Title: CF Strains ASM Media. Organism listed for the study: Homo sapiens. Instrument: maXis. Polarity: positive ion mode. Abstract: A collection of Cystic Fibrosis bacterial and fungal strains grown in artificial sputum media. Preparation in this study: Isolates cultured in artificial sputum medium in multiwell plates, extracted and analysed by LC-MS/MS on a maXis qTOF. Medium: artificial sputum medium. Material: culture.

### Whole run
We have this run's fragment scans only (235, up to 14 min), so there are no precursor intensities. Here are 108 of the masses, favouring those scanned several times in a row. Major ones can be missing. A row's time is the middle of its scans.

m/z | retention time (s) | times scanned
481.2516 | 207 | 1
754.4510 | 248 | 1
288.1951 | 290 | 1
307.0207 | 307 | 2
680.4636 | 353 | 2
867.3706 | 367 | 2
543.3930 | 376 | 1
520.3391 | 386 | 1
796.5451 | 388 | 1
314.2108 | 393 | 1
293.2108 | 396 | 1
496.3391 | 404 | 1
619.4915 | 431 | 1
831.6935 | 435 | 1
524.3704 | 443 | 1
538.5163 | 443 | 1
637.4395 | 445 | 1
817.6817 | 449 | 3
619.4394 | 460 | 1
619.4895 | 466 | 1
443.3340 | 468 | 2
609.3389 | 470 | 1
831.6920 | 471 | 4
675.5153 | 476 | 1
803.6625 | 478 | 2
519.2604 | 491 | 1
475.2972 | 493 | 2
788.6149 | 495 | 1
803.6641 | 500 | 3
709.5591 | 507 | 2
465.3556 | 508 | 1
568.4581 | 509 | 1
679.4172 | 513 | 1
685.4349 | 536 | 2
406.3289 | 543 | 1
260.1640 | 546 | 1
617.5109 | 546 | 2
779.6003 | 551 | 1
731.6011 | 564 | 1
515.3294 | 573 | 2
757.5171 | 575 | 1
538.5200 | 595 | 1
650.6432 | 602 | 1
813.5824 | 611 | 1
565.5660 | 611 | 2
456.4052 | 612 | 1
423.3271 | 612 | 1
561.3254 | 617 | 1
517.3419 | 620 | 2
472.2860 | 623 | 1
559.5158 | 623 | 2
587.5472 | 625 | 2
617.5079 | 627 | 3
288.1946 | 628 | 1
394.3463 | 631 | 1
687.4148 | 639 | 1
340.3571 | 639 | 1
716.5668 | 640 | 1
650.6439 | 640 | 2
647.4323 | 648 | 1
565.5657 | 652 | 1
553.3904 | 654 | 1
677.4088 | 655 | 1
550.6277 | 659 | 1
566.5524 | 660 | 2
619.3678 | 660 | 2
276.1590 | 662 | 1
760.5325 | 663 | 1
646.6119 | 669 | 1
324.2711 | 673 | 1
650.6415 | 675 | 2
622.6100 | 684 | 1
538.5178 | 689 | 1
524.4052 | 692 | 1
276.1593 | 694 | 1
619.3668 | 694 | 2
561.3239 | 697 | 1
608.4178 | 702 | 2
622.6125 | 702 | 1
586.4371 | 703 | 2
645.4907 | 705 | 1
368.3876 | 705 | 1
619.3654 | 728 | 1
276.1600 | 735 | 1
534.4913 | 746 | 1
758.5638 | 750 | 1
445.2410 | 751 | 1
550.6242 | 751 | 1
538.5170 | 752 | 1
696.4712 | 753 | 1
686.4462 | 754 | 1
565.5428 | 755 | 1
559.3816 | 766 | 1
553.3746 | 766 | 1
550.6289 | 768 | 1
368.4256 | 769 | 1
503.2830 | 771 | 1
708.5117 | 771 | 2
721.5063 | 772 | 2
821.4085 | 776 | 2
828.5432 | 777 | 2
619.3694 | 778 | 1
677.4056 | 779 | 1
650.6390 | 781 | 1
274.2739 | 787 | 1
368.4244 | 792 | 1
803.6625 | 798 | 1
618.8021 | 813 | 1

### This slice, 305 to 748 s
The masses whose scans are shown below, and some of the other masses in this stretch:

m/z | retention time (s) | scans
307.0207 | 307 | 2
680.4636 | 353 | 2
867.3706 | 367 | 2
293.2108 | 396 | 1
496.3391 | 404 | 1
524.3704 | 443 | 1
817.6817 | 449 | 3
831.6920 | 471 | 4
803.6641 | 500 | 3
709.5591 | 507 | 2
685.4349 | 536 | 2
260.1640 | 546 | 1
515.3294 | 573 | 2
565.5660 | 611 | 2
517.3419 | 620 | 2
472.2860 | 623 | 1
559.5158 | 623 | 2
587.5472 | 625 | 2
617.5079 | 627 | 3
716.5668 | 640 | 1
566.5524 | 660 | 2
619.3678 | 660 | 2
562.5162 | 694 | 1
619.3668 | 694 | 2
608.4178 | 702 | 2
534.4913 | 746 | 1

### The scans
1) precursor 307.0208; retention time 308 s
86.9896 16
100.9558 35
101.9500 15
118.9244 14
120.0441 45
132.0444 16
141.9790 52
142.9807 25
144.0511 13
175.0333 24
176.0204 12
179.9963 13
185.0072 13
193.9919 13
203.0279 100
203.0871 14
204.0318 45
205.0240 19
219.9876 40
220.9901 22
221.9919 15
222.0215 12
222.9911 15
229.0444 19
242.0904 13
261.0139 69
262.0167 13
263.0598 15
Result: Ion C13H11N2O3S2+, likely [M+H]+ of C13H10N2O3S2; structure open.
Ranked candidates for C13H10N2O3S2 [M+H]+:
- O=C(O)C1CSC(c2csc(-c3ccccc3O)n2)=N1 0.38
- O=C(O)C1CSC(C=Cc2nc3ccc(O)cc3s2)=N1 0.04
- not listed 0.58
Peak assignments:
- m/z 86.9896 C3H3OS+
- m/z 120.0441 C7H6NO+
- m/z 132.0444 C8H6NO+
- m/z 141.9790 C5H4NS2+
- m/z 175.0333 C9H7N2S+
- m/z 203.0279 C10H7N2OS+
- m/z 219.9876 C10H6NOS2+ loss of C3H5NO2
- m/z 222.0215 C10H8NO3S+ loss of C3H3NS
- m/z 229.0444 C12H9N2OS+ loss of CH2O2S
- m/z 261.0139 C12H9N2OS2+ loss of CH2O2

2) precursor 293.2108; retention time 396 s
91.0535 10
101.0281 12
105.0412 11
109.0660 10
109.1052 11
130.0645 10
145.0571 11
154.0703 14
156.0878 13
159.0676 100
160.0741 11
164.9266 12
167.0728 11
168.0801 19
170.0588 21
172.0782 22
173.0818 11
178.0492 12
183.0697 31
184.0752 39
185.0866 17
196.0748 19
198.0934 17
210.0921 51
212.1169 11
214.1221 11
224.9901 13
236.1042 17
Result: By mass alone: 109.0660 C7H9O+. No confident formula. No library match.

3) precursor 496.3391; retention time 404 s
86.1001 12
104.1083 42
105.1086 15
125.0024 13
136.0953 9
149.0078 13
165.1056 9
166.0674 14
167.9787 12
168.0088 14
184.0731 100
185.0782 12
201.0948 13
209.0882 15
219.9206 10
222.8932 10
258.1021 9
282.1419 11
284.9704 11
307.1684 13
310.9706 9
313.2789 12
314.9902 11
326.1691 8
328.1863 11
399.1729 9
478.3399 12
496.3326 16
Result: lysophosphatidylcholine; LPC 16:0; C24H50NO7P; [M+H]+. The spectrum gives chain length, not branching or attachment site.
Peak assignments:
- m/z 104.1083 C5H14NO+
- m/z 184.0731 C5H15NO4P+
- m/z 307.1684 C14H28O5P+
- m/z 328.1863 C13H31NO6P+

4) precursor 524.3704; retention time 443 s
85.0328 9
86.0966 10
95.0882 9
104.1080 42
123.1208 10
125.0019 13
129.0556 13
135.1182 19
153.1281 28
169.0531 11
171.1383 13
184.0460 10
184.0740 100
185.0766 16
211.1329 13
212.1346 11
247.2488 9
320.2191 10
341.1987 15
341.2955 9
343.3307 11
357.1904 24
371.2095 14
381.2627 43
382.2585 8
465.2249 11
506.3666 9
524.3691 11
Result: LPC 18:0, C26H54NO7P, [M+H]+; lysophosphatidylcholine by its class-specific fragments.
Peak assignments:
- m/z 86.0966 C5H12N+
- m/z 104.1080 C5H14NO+
- m/z 129.0556 C6H9O3+
- m/z 135.1182 C10H15+
- m/z 153.1281 C10H17O+
- m/z 171.1383 C10H19O2+
- m/z 184.0740 C5H15NO4P+
- m/z 211.1329 C12H19O3+
- m/z 524.3691 precursor

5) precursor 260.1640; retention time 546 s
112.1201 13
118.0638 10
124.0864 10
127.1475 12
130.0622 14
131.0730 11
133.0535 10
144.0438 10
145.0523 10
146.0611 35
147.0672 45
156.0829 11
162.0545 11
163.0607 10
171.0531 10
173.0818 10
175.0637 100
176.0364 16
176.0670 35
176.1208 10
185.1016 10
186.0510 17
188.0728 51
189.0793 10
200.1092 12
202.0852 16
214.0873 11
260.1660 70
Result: Ion C16H22NO2+, likely [M+H]+ of C16H21NO2; structure open. Likely class: Quinolines and derivatives.
Ranked candidates for C16H21NO2 [M+H]+:
- 2-heptyl-3-hydroxy-4(1H)-Quinolone, CCCCCCCc1nc2ccccc2c(O)c1O 0.18
- not listed 0.82
Peak assignments:
- m/z 118.0638 C8H8N+
- m/z 144.0438 C9H6NO+
- m/z 146.0611 C9H8NO+
- m/z 162.0545 C9H8NO2+ loss of C7H14
- m/z 202.0852 C12H12NO2+ loss of C4H10
- m/z 260.1660 precursor

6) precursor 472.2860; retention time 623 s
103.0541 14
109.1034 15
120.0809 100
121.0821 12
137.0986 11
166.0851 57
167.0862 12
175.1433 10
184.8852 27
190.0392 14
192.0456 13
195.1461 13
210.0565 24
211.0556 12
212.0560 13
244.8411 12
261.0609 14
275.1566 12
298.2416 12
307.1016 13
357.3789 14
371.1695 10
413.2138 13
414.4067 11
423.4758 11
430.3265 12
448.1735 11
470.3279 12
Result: Losses from the precursor: C3H9N to 413.2138. By mass alone: 120.0809 C8H10N+, 103.0541 C8H7+. No confident formula. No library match.

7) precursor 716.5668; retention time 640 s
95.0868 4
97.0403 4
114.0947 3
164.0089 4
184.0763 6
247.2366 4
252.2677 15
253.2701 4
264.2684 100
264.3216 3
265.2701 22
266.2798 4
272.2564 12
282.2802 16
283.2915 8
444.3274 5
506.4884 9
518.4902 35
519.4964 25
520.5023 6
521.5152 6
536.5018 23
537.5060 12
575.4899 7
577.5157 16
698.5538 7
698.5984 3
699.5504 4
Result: Level 3: C40H77NO9 | [M+H]+ | HexCer 34:1;O3 or isomer.
Peak assignments:
- m/z 184.0763 C12H10NO+
- m/z 252.2677 C17H34N+
- m/z 264.2684 C18H34N+
- m/z 272.2564 C16H34NO2+
- m/z 282.2802 C18H36NO+
- m/z 518.4902 C34H64NO2+
- m/z 536.5018 C34H66NO3+
- m/z 575.4899 C33H67O7+

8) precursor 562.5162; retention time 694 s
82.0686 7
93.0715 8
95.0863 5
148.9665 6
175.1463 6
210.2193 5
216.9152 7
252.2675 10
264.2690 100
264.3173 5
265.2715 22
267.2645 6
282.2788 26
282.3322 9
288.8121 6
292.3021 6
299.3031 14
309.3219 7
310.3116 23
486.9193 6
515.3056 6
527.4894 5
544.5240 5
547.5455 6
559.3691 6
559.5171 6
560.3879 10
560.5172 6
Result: Probably Cer 36:3;O2, C36H67NO3, as [M+H]+.
Peak assignments:
- m/z 95.0863 C7H11+
- m/z 252.2675 C17H34N+
- m/z 264.2690 C18H34N+
- m/z 282.2788 C18H36NO+
- m/z 292.3021 C20H38N+
- m/z 310.3116 C20H40NO+

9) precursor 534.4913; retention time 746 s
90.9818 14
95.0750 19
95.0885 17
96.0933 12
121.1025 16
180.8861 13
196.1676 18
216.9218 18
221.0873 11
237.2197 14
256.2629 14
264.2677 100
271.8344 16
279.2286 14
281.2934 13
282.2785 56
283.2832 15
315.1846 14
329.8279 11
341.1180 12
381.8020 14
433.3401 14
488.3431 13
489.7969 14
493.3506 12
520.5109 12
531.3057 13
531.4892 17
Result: The fragments point to ceramide: Cer 18:1;O2/16:2, C34H63NO3, [M+H]+.
Peak assignments:
- m/z 121.1025 C9H13+
- m/z 237.2197 C16H29O+
- m/z 256.2629 C16H34NO+
- m/z 264.2677 C18H34N+
- m/z 282.2785 C18H36NO+

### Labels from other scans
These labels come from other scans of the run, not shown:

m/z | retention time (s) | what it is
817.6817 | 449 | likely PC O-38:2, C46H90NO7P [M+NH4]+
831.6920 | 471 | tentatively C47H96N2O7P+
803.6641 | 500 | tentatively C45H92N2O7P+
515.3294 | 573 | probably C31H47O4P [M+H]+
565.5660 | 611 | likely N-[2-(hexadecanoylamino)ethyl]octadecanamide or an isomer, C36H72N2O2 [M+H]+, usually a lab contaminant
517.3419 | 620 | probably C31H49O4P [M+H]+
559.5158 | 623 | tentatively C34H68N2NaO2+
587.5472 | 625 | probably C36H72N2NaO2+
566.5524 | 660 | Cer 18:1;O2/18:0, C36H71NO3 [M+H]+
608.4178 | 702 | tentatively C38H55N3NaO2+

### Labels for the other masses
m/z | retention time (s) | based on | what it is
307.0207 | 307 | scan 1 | probably C13H10N2O3S2 [M+H]+
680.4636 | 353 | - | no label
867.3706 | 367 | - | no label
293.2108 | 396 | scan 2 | no label
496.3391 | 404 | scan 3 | LPC 16:0, C24H50NO7P [M+H]+
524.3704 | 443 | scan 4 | LPC 18:0, C26H54NO7P [M+H]+
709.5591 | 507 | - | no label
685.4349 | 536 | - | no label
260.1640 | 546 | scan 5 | probably C16H21NO2 [M+H]+
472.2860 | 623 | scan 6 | no label
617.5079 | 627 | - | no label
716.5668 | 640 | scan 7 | tentatively HexCer 34:1;O3 or an isomer, C40H77NO9 [M+H]+
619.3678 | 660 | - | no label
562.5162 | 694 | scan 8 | likely Cer 36:3;O2, C36H67NO3 [M+H]+
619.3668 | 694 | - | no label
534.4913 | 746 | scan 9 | Cer 18:1;O2/16:2, C34H63NO3 [M+H]+